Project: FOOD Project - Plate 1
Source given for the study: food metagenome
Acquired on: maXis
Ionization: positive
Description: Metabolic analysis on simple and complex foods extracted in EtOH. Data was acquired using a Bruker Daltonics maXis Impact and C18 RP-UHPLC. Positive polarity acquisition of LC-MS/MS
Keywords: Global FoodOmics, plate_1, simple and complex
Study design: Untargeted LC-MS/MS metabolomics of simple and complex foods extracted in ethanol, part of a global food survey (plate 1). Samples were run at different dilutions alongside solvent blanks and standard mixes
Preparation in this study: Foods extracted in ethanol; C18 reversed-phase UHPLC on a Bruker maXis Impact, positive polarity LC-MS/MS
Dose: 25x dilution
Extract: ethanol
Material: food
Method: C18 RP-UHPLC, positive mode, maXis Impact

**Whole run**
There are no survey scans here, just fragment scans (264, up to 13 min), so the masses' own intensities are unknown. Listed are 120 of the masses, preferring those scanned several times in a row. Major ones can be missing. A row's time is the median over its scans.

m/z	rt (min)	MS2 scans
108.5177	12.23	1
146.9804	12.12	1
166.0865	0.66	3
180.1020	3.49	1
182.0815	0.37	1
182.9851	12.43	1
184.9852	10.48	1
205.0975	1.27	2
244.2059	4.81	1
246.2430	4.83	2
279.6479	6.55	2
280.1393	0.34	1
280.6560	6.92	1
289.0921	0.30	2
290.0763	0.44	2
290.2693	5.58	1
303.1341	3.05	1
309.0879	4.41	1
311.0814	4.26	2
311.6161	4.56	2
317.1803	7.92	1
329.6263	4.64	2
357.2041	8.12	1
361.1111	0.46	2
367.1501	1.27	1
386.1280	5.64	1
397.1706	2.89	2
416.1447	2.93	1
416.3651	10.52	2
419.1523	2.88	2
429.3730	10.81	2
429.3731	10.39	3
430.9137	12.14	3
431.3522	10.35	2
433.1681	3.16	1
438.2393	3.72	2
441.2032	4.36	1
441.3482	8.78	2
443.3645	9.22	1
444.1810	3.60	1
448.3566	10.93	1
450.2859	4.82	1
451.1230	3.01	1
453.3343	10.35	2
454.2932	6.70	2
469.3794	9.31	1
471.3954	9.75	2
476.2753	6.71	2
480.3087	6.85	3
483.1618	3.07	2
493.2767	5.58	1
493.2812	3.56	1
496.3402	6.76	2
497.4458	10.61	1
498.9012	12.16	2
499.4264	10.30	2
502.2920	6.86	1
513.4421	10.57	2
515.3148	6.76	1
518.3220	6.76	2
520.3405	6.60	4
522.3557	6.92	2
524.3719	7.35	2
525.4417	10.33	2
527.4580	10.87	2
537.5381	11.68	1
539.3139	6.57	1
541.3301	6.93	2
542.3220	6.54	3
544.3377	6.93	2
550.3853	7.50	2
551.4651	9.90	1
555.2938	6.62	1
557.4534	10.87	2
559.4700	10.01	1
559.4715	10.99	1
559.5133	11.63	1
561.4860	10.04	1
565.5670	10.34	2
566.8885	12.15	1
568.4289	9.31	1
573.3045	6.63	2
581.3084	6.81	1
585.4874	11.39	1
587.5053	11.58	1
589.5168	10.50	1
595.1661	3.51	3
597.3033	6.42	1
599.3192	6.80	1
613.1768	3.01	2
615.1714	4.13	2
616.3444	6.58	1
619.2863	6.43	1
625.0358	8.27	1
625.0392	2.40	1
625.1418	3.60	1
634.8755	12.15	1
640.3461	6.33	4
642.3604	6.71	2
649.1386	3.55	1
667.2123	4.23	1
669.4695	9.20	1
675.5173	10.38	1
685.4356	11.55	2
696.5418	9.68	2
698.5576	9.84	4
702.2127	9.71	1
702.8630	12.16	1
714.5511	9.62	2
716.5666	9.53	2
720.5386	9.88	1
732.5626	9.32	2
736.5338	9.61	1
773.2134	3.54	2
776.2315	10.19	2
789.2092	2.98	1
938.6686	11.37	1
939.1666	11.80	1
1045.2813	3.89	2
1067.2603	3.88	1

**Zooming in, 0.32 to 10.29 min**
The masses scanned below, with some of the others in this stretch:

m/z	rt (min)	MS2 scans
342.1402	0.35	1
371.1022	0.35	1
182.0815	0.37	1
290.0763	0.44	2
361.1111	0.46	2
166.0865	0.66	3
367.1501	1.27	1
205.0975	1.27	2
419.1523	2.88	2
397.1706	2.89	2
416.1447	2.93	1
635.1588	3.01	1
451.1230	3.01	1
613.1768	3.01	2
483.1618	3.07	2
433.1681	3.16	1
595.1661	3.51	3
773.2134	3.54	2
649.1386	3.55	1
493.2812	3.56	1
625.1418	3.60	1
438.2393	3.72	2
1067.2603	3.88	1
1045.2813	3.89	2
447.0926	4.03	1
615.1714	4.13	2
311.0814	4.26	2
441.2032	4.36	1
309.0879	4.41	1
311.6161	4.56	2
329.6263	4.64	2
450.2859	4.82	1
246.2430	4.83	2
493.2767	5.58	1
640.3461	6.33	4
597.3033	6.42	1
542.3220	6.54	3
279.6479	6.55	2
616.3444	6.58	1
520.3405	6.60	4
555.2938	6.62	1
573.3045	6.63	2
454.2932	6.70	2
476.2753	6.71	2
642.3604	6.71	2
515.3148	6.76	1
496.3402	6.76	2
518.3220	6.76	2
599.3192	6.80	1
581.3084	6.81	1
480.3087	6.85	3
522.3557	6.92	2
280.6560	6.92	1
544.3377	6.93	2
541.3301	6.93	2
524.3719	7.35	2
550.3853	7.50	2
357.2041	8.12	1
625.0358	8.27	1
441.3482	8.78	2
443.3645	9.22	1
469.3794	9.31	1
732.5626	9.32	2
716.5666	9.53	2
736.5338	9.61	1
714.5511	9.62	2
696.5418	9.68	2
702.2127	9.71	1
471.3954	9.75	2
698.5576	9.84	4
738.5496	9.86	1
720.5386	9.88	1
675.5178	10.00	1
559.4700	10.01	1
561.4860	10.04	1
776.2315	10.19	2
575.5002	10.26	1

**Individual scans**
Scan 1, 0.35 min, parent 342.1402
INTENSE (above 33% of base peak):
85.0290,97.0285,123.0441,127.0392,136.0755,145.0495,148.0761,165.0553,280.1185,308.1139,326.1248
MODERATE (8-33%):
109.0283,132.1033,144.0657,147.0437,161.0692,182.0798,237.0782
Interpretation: Ion formula probably C12H24NO10+.
Annotated peaks: m/z 85.0290 C4H5O2+; m/z 97.0285 C5H5O2+; m/z 109.0283 C6H5O2+; m/z 123.0441 C7H7O2+; m/z 127.0392 C6H7O3+; m/z 145.0495 C6H9O4+; m/z 147.0437 C9H7O2+; m/z 165.0553 C9H9O3+

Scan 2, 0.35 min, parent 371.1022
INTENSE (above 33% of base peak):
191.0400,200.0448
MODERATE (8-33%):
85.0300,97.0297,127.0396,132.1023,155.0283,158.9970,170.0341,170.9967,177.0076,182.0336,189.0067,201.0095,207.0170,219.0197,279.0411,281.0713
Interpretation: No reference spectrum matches. No formula scored well. Fragments with one fitting formula: 132.1023 C6H14NO2+, 127.0396 C6H7O3+.

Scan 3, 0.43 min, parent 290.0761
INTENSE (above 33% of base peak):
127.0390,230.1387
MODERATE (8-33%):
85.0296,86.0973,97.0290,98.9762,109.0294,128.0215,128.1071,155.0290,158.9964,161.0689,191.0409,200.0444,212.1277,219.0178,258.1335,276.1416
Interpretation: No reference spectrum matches. No formula scored well. Fragments with one fitting formula: 127.0390 C6H7O3+, 97.0290 C5H5O2+.

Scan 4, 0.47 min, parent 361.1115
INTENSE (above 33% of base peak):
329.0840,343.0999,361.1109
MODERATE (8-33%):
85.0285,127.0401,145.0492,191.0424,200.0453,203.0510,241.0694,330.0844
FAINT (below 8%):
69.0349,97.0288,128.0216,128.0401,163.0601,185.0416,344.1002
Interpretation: Ion formula probably C13H22NaO10+.
Annotated peaks: m/z 85.0285 C4H5O2+; m/z 97.0288 C5H5O2+; m/z 127.0401 C6H7O3+; m/z 145.0492 C6H9O4+; m/z 163.0601 C6H11O5+; m/z 241.0694 C9H14NaO6+; m/z 329.0840 C12H18NaO9+ loss of CH4O; m/z 343.0999 C13H20NaO9+ loss of H2O; m/z 361.1109 precursor

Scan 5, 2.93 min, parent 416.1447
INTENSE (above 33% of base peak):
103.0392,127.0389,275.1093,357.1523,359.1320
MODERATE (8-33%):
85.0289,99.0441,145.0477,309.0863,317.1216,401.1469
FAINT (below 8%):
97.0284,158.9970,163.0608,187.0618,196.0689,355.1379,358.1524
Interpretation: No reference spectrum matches. No formula scored well. Fragments with one fitting formula: 127.0389 C6H7O3+, 103.0392 C4H7O3+, 99.0441 C5H7O2+, 97.0284 C5H5O2+, 85.0289 C4H5O2+.

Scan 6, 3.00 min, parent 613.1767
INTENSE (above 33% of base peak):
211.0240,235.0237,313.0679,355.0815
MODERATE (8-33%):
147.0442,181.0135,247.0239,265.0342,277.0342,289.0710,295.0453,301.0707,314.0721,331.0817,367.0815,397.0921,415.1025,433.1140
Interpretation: Tentatively Hydroxysafflor Yellow A, O=C1C(=C(O)C=Cc2ccc(O)cc2)C(O)=C(C2OC(CO)C(O)C(O)C2O)C(=O)C1(O)C1OC(CO)C(O)C(O)C1O (C27H32O16, [M+H]+). Likely class: Organooxygen compounds.
Chance of each structure for C27H32O16 [M+H]+: Hydroxysafflor Yellow A, O=C1C(=C(O)C=Cc2ccc(O)cc2)C(O)=C(C2OC(CO)C(O)C(O)C2O)C(=O)C1(O)C1OC(CO)C(O)C(O)C1O 0.67; O=C1C(=C(O)C=Cc2ccc(O)cc2)C(O)=C(C(O)C2OCC(O)C(O)C2O)C(=O)C1(O)C1OC(CO)C(O)C(O)C1O 0.05; O=C1C(=C(O)C=Cc2ccc(O)cc2)C(O)=C(C2OC(CO)C(O)C(O)C2O)C(=O)C1(O)C1OC(O)C(O)C(CO)C1O 0.05; none of these 0.23
Annotated peaks: m/z 147.0442 C9H7O2+; m/z 181.0135 C8H5O5+; m/z 211.0240 C9H7O6+; m/z 235.0237 C11H7O6+; m/z 247.0239 C12H7O6+; m/z 265.0342 C12H9O7+; m/z 277.0342 C13H9O7+; m/z 289.0710 C15H13O6+; m/z 295.0453 C13H11O8+; m/z 301.0707 C16H13O6+; m/z 331.0817 C17H15O7+; m/z 355.0815 C19H15O7+; m/z 415.1025 C21H19O9+; m/z 433.1140 C21H21O10+

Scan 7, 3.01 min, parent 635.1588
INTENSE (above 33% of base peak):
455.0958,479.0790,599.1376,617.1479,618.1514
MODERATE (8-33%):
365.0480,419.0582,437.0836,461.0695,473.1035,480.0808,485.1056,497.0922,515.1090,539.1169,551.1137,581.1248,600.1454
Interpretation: Elutes with scan 6, and together they fit one molecule, C27H32O16, as [M+H]+ there and [M+Na]+ here. That would make the ion C27H32NaO16+.
Chance of each structure for C27H32O16 [M+Na]+: Hydroxysafflor Yellow A, O=C1C(=C(O)C=Cc2ccc(O)cc2)C(O)=C(C2OC(CO)C(O)C(O)C2O)C(=O)C1(O)C1OC(CO)C(O)C(O)C1O 0.15; O=C(C=Cc1ccc(O)cc1)C1=C(O)C(O)(C2OC(O)C(O)C(CO)C2O)C(O)=C(C2OC(CO)C(O)C(O)C2O)C1=O 0.05; O=C(C=Cc1ccc(O)cc1)C1=C(O)C(O)(C2OC(CO)C(O)C(O)C2O)C(O)=C(C(O)C2OCC(O)C(O)C2O)C1=O 0.04; none of these 0.76
Annotated peaks: m/z 365.0480 C14H14NaO10+; m/z 419.0582 C17H16NaO11+; m/z 437.0836 C21H18NaO9+; m/z 455.0958 C21H20NaO10+; m/z 461.0695 C19H18NaO12+; m/z 479.0790 C19H20NaO13+; m/z 485.1056 C22H22NaO11+; m/z 617.1479 C27H30NaO15+ loss of H2O

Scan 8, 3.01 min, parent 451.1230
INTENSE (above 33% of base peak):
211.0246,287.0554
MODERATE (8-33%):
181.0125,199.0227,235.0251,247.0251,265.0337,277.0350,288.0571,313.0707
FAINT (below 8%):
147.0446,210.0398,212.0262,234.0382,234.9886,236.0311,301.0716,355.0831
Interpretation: Ion formula probably C21H23O11+.
Annotated peaks: m/z 147.0446 C9H7O2+; m/z 181.0125 C8H5O5+; m/z 211.0246 C9H7O6+; m/z 265.0337 C12H9O7+; m/z 277.0350 C13H9O7+; m/z 287.0554 C15H11O6+; m/z 301.0716 C16H13O6+; m/z 313.0707 C17H13O6+

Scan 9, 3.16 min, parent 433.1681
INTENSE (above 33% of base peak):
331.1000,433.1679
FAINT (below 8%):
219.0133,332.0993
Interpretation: C17H30NaO11+; most likely C17H30O11 as [M+Na]+. No structure assigned. A better scan would help confirm this.
Annotated peaks: m/z 219.0133 C7H7O8+; m/z 331.1000 C12H20NaO9+; m/z 433.1679 precursor

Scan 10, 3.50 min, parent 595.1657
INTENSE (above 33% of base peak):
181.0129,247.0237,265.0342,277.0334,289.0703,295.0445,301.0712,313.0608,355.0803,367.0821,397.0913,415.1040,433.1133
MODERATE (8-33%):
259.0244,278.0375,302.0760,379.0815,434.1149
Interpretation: Tentatively Hydroxysafflor Yellow A, O=C1C(=C(O)C=Cc2ccc(O)cc2)C(O)=C(C2OC(CO)C(O)C(O)C2O)C(=O)C1(O)C1OC(CO)C(O)C(O)C1O (C27H32O16, [M+H-H2O]+).
Chance of each structure: Hydroxysafflor Yellow A, O=C1C(=C(O)C=Cc2ccc(O)cc2)C(O)=C(C2OC(CO)C(O)C(O)C2O)C(=O)C1(O)C1OC(CO)C(O)C(O)C1O as [M+H-H2O]+ 0.52; O=C1C(=C(O)C=Cc2ccc(O)cc2)C(=O)C(O)(C2OC(CO)C(O)C(O)C2O)C2=C1C1OC(CO)C(O)C(O)C1O2 as [M+H]+ 0.12; O=C1C(=C(O)C=Cc2ccc(O)cc2)C(O)=C(C(O)C2OCC(O)C(O)C2O)C(=O)C1(O)C1OC(CO)C(O)C(O)C1O as [M+H-H2O]+ 0.06; O=C1C2=C(OC3(C2)OCC(O)C(O)C3O)C(O)(C2OC(CO)C(O)C(O)C2O)C(=O)C1=C(O)C=Cc1ccc(O)cc1 as [M+H]+ 0.05; none of these 0.25
Annotated peaks: m/z 181.0129 C8H5O5+; m/z 247.0237 C12H7O6+; m/z 259.0244 C13H7O6+; m/z 265.0342 C12H9O7+; m/z 289.0703 C15H13O6+; m/z 295.0445 C13H11O8+; m/z 301.0712 C16H13O6+; m/z 367.0821 C20H15O7+; m/z 397.0913 C21H17O8+; m/z 415.1040 C21H19O9+; m/z 433.1133 C21H21O10+

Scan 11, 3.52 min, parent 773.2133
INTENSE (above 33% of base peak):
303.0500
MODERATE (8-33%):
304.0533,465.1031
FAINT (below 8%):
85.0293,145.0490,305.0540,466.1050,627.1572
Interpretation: C33H41O21+; most likely C33H40O21 as [M+H]+. No structure assigned. Likely class: Flavonoids.
Chance of each structure for C33H40O21 [M+H]+: CC1OC(OC2C(Oc3c(-c4ccc(O)c(O)c4)oc4cc(OC5OC(CO)C(O)C(O)C5O)cc(O)c4c3=O)OC(CO)C(O)C2O)C(O)C(O)C1O 0.08; CC1OC(OCC2OC(Oc3c(-c4ccc(O)cc4)oc4cc(O)c(OC5OC(CO)C(O)C(O)C5O)c(O)c4c3=O)C(O)C(O)C2O)C(O)C(O)C1O 0.04; CC1OC(OCC2OC(Oc3cc(O)c4c(=O)c(OC5OC(CO)C(O)C(O)C5O)c(-c5ccc(O)c(O)c5)oc4c3)C(O)C(O)C2O)C(O)C(O)C1O 0.03; none of these 0.85
Annotated peaks: m/z 303.0500 C15H11O7+; m/z 465.1031 C21H21O12+; m/z 627.1572 C27H31O17+

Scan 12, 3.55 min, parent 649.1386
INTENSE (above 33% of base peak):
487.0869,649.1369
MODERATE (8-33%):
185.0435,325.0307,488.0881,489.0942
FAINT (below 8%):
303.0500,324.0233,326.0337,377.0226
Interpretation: Tentatively q-Gal-glu, O=c1c(OC2OC(CO)C(O)C(O)C2O)c(-c2ccc(O)c(O)c2)oc2cc(OC3OC(CO)C(O)C(O)C3O)cc(O)c12 or a related isomer (C27H30O17, [M+Na]+). Likely class: Flavonoids.
Annotated peaks: m/z 303.0500 C15H11O7+; m/z 649.1369 precursor

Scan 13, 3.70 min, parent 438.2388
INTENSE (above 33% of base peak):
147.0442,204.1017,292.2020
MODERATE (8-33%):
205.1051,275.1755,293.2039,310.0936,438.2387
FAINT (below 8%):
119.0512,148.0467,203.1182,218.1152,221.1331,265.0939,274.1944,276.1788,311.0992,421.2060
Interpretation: [M+H]+ of C25H31N3O4, probably Dicoumaroyl Spermidine, O=C(C=Cc1ccc(O)cc1)NCCCCNCCCNC(=O)C=Cc1ccc(O)cc1.
Chance of each structure for C25H31N3O4 [M+H]+: Dicoumaroyl Spermidine, O=C(C=Cc1ccc(O)cc1)NCCCCNCCCNC(=O)C=Cc1ccc(O)cc1 0.78; O=C1CC(c2ccc(O)cc2)NCCCN(C(=O)C=Cc2ccc(O)cc2)CCCCN1 0.07; none of these 0.15
Annotated peaks: m/z 147.0442 C9H7O2+ coumaroyl acylium; m/z 204.1017 C12H14NO2+; m/z 275.1755 C16H23N2O2+; m/z 292.2020 C16H26N3O2+; m/z 438.2387 precursor

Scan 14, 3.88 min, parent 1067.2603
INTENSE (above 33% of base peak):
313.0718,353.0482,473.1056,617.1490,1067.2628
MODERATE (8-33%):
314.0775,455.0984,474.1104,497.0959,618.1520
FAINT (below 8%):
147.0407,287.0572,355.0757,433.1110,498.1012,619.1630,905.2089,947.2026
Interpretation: Tentatively O=C(C=Cc1ccc(O)cc1)C1=C(O)C2=C(OC(C(O)C(O)C(O)CO)C2C2=C(O)C(=C(O)C=Cc3ccc(O)cc3)C(=O)C(O)(C3OC(CO)C(O)C(O)C3O)C2=O)C(O)(C2OC(CO)C(O)C(O)C2O)C1=O or a related isomer (C48H52O26, [M+Na]+). This ion alone may not settle the call.
Annotated peaks: m/z 313.0718 C17H13O6+; m/z 353.0482 C13H14NaO10+; m/z 433.1110 C19H22NaO10+; m/z 455.0984 C23H19O10+; m/z 473.1056 C21H22NaO11+; m/z 905.2089 C42H42NaO21+; m/z 1067.2628 precursor

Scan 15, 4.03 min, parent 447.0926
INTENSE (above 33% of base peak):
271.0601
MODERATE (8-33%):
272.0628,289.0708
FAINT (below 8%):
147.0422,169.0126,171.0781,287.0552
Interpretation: Likely apigenin-7-O-glucuronide, O=C(O)C1OC(Oc2cc(O)c3c(=O)cc(-c4ccc(O)cc4)oc3c2)C(O)C(O)C1O or a close isomer (C21H18O11, [M+H]+). Likely class: Flavonoids.
Chance of each structure for C21H18O11 [M+H]+: apigenin-7-O-glucuronide, O=C(O)C1OC(Oc2cc(O)c3c(=O)cc(-c4ccc(O)cc4)oc3c2)C(O)C(O)C1O 0.18; baicalin, O=C(O)C1OC(Oc2cc3oc(-c4ccccc4)cc(=O)c3c(O)c2O)C(O)C(O)C1O 0.08; none of these 0.74
Annotated peaks: m/z 169.0126 C7H5O5+; m/z 271.0601 C15H11O5+; m/z 287.0552 C15H11O6+; m/z 289.0708 C15H13O6+

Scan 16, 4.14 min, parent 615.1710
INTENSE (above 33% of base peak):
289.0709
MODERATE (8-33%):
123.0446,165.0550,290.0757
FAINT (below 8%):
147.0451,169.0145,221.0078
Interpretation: Ion formula probably C30H31O14+.
Annotated peaks: m/z 123.0446 C7H7O2+; m/z 147.0451 C9H7O2+; m/z 165.0550 C9H9O3+; m/z 289.0709 C15H13O6+

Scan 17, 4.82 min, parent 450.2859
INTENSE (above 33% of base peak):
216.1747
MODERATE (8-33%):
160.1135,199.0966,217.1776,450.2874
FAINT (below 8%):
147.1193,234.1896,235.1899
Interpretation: Ion formula probably C25H40NO6+.
Annotated peaks: m/z 199.0966 C10H15O4+; m/z 216.1747 C15H22N+; m/z 450.2874 precursor

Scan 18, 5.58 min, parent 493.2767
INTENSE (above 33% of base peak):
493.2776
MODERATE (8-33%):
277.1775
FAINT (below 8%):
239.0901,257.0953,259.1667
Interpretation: Ion formula probably C25H42NaO8+.
Annotated peaks: m/z 239.0901 C10H16NaO5+; m/z 259.1667 C15H24NaO2+; m/z 277.1775 C15H26NaO3+; m/z 493.2776 precursor

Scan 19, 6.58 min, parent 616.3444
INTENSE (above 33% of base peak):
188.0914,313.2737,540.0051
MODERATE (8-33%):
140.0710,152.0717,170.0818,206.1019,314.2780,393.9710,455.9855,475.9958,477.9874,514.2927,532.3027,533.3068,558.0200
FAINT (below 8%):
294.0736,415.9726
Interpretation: C27H55NO12P+; most likely C27H54NO12P as [M+H]+. No structure assigned. Likely class: Glycerophospholipids.
Chance of each structure for C27H54NO12P [M+H]+: CCCCCCCCCCCCCCCC(=O)OCC(O)COP(=O)(O)OCCNCC1(O)OCC(O)C(O)C1O 0.41; CCCCCCCCCCCCCCCC(=O)OC(CO)COP(=O)(O)OCCNCC1(O)OCC(O)C(O)C1O 0.13; none of these 0.46
Annotated peaks: m/z 140.0710 C7H10NO2+; m/z 152.0717 C8H10NO2+; m/z 170.0818 C8H12NO3+; m/z 188.0914 C8H14NO4+; m/z 206.1019 C8H16NO5+; m/z 294.0736 C10H17NO7P+; m/z 313.2737 C19H37O3+; m/z 514.2927 C26H45NO7P+; m/z 532.3027 C26H47NO8P+

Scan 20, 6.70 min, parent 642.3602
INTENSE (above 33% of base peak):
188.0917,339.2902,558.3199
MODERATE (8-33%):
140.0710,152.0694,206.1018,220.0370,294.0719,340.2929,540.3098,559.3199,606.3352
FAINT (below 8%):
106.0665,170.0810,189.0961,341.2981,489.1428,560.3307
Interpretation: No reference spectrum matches. No formula scored well. Fragments with one fitting formula: 170.0810 C8H12NO3+, 140.0710 C7H10NO2+.

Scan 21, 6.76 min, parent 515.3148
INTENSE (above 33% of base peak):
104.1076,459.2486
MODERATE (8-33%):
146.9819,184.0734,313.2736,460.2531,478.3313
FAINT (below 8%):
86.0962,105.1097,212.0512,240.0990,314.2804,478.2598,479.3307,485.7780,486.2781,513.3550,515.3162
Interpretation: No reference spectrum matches. No formula scored well. Fragments with one fitting formula: 104.1076 C5H14NO+, 86.0962 C5H12N+.

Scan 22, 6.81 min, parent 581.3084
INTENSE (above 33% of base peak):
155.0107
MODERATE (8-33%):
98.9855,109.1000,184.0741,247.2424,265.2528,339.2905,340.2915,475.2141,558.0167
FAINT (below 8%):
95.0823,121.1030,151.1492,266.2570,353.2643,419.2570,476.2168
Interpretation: A weak lead: LPI 18:1, C27H51O12P, [M+H-H2O]+.
Annotated peaks: m/z 151.1492 C11H19+; m/z 155.0107 C3H8O5P+; m/z 247.2424 C18H31+; m/z 265.2528 C18H33O+; m/z 339.2905 C21H39O3+; m/z 419.2570 C21H40O6P+

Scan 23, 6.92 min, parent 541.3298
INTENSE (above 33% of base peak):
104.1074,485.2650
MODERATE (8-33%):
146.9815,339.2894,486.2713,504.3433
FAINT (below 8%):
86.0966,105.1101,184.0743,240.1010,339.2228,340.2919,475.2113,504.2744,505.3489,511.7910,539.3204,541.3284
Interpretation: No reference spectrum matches. No formula scored well. Fragments with one fitting formula: 104.1074 C5H14NO+, 86.0966 C5H12N+.

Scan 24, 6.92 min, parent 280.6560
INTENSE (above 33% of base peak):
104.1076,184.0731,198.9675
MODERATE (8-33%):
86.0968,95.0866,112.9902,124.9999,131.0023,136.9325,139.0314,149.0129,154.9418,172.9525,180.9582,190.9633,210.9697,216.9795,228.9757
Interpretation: Likely inorganic or metal-containing ion. A better scan would help confirm this.

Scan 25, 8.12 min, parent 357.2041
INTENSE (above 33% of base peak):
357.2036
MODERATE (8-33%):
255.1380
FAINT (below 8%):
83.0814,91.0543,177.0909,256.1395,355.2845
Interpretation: Ion formula probably C20H30NaO4+.
Chance of each structure for C20H30O4 [M+Na]+: C=C(C)C1CC(OC(=O)CC(C)C)C2(C1)C(C)=CC(=O)C(O)C2C 0.04; C=C(C(=O)O)C1CC=C(C)CCC=C(C)CC1OC(=O)C(C)CC 0.04; C=C(C)C1CC2=C(C)C(=O)C(O)C2C(C)CC1OC(=O)CC(C)C 0.03; none of these 0.89
Annotated peaks: m/z 91.0543 C7H7+; m/z 177.0909 C11H13O2+; m/z 255.1380 C17H19O2+; m/z 357.2036 precursor

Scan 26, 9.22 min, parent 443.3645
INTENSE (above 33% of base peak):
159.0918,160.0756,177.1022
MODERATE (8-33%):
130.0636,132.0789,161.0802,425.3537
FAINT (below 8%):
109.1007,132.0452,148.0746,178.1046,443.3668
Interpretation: Tentatively C18 0 N-Acyl Serotonin, CCCCCCCCCCCCCCCCCC(=O)NCCc1c[nH]c2ccc(O)cc12 or a related isomer (C28H46N2O2, [M+H]+). Likely class: Indoles and derivatives.
Annotated peaks: m/z 159.0918 C10H11N2+; m/z 160.0756 C10H10NO+; m/z 177.1022 C10H13N2O+; m/z 425.3537 C28H45N2O+ loss of H2O; m/z 443.3668 precursor

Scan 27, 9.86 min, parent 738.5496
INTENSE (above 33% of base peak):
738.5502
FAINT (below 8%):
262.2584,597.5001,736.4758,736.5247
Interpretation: The ion is C40H77NNaO9+. This ion alone may not settle the call.

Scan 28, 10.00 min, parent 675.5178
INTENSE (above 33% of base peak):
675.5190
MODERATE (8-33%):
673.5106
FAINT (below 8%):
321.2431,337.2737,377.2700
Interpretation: The ion is C39H72NaO7+. A better scan would help confirm this.
Annotated peaks: m/z 321.2431 C20H33O3+; m/z 337.2737 C21H37O3+; m/z 377.2700 C23H37O4+; m/z 675.5190 precursor

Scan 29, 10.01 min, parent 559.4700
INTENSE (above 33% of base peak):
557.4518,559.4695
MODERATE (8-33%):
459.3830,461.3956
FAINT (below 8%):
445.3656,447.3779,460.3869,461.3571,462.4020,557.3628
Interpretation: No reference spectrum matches. Candidate ion formulas, none certain: C31H63N2O6+ 0.10.

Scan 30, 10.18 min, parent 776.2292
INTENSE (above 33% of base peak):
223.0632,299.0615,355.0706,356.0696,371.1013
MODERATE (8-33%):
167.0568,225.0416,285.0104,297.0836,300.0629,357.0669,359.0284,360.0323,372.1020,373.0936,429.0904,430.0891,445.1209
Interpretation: Likely siloxane background ion.

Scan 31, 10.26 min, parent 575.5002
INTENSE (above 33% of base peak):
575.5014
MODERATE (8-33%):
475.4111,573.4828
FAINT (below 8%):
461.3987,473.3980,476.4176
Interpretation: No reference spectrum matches. Candidate ion formulas, none certain: C32H67N2O6+ 0.29.

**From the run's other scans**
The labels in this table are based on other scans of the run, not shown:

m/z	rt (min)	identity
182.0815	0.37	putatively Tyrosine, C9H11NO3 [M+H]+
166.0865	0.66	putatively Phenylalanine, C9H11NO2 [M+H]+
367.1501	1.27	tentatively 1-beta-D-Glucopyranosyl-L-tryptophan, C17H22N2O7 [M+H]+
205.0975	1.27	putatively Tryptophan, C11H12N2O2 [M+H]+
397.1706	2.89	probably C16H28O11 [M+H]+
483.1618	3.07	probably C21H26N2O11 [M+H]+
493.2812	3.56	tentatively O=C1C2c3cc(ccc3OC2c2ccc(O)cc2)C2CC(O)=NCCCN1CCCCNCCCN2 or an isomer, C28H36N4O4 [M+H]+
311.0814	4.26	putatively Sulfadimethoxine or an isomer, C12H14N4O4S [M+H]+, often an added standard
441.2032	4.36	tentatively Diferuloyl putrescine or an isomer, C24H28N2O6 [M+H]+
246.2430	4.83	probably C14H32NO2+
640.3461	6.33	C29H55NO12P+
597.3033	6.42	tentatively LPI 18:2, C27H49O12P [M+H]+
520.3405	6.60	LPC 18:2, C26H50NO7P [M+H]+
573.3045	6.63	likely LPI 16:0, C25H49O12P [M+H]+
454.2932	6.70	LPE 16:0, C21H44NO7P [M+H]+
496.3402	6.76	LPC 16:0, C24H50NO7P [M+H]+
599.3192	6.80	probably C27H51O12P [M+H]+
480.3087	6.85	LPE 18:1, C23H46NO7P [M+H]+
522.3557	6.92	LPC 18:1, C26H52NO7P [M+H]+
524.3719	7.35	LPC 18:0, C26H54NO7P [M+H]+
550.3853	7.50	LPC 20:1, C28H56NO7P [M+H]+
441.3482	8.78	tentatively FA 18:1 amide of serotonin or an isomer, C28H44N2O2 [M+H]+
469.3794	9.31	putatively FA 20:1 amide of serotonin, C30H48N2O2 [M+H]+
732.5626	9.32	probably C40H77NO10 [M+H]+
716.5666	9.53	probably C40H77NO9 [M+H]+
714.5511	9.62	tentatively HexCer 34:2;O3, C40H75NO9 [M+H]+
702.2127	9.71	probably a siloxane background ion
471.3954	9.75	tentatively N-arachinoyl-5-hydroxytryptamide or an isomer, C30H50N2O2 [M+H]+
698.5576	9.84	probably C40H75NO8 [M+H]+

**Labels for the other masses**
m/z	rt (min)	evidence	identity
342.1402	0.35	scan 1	tentatively C12H24NO10+
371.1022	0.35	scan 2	unlabelled
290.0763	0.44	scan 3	unlabelled
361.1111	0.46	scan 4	tentatively C13H22NaO10+
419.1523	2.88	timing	probably [M+Na]+ of the molecule that gives 397.1706 (C16H28O11)
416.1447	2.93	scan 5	unlabelled
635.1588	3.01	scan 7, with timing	probably [M+Na]+ of the molecule that gives 613.1768 (tentatively Hydroxysafflor Yellow A)
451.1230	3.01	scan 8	tentatively C21H23O11+
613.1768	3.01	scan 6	tentatively Hydroxysafflor Yellow A, C27H32O16 [M+H]+
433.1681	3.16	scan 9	probably C17H30O11 [M+Na]+
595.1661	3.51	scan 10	tentatively Hydroxysafflor Yellow A, C27H32O16 [M+H-H2O]+
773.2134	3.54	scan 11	probably C33H40O21 [M+H]+
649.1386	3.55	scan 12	tentatively q-Gal-glu or an isomer, C27H30O17 [M+Na]+
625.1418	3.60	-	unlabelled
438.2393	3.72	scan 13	likely Dicoumaroyl Spermidine, C25H31N3O4 [M+H]+
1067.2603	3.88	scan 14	tentatively O=C(C=Cc1ccc(O)cc1)C1=C(O)C2=C(OC(C(O)C(O)C(O)CO)C2C2=C(O)C(=C(O)C=Cc3ccc(O)cc3)C(=O)C(O)(C3OC(CO)C(O)C(O)C3O)C2=O)C(O)(C2OC(CO)C(O)C(O)C2O)C1=O or an isomer, C48H52O26 [M+Na]+
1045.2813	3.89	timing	probably [M+H]+ of the molecule that gives 1067.2603 (C48H52O26)
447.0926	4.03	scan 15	likely apigenin-7-O-glucuronide or an isomer, C21H18O11 [M+H]+
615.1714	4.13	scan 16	tentatively C30H31O14+
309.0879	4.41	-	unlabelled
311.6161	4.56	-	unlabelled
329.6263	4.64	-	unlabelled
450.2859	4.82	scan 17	tentatively C25H40NO6+
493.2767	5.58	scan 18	tentatively C25H42NaO8+
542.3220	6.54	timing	probably [M+Na]+ of the molecule that gives 520.3405 (LPC 18:2)
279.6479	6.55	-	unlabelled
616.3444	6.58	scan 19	probably C27H54NO12P [M+H]+
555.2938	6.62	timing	probably [M+H-H2O]+ of the molecule that gives 573.3045 (likely LPI 16:0)
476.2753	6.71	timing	probably [M+Na]+ of the molecule that gives 454.2932 (LPE 16:0)
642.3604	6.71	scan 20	unlabelled
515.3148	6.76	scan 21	unlabelled
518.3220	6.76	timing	probably [M+Na]+ of the molecule that gives 496.3402 (LPC 16:0)
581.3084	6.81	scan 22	tentatively LPI 18:1, C27H51O12P [M+H-H2O]+
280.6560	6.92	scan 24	probably an inorganic or metal-containing ion
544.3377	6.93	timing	probably [M+Na]+ of the molecule that gives 522.3557 (LPC 18:1)
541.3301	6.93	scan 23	unlabelled
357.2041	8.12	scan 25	tentatively C20H30NaO4+
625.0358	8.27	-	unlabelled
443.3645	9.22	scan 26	tentatively C18 0 N-Acyl Serotonin or an isomer, C28H46N2O2 [M+H]+
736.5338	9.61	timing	probably [M+Na]+ of the molecule that gives 714.5511 (tentatively HexCer 34:2;O3)
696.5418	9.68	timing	probably [M+H-H2O]+ of the molecule that gives 714.5511 (tentatively HexCer 34:2;O3)
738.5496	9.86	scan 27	probably C40H77NNaO9+
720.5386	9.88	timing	probably [M+Na]+ of the molecule that gives 698.5576 (C40H75NO8)
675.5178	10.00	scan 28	probably C39H72NaO7+
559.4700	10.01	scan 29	unlabelled
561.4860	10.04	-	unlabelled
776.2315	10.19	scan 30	probably a siloxane background ion
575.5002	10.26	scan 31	unlabelled

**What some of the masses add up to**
- At 2.89 min, 2 masses probably come from one molecule, C16H28O11: 397.1706 [M+H]+ and 419.1523 [M+Na]+.
- At 3.01 min, 2 masses probably come from one molecule, tentatively Hydroxysafflor Yellow A (C27H32O16): 613.1768 [M+H]+ and 635.1588 [M+Na]+.
- At 3.88 min, 2 masses probably come from one molecule, tentatively O=C(C=Cc1ccc(O)cc1)C1=C(O)C2=C(OC(C(O)C(O)C(O)CO)C2C2=C(O)C(=C(O)C=Cc3ccc(O)cc3)C(=O)C(O)(C3OC(CO)C(O)C(O)C3O)C2=O)C(O)(C2OC(CO)C(O)C(O)C2O)C1=O or an isomer (C48H52O26): 1067.2603 [M+Na]+ and 1045.2813 [M+H]+.
- At 6.60 min, 2 masses probably come from one molecule, LPC 18:2 (C26H50NO7P): 520.3405 [M+H]+ and 542.3220 [M+Na]+.
- At 6.63 min, 2 masses probably come from one molecule, likely LPI 16:0 (C25H49O12P): 573.3045 [M+H]+ and 555.2938 [M+H-H2O]+.
- At 6.70 min, 2 masses probably come from one molecule, LPE 16:0 (C21H44NO7P): 454.2932 [M+H]+ and 476.2753 [M+Na]+.
- At 6.76 min, 2 masses probably come from one molecule, LPC 16:0 (C24H50NO7P): 496.3402 [M+H]+ and 518.3220 [M+Na]+.
- At 6.92 min, 2 masses probably come from one molecule, LPC 18:1 (C26H52NO7P): 522.3557 [M+H]+ and 544.3377 [M+Na]+.
- At 9.62 min, 3 masses probably come from one molecule, tentatively HexCer 34:2;O3 (C40H75NO9): 714.5511 [M+H]+, 736.5338 [M+Na]+ and 696.5418 [M+H-H2O]+.
- At 9.84 min, 2 masses probably come from one molecule, C40H75NO8: 698.5576 [M+H]+ and 720.5386 [M+Na]+.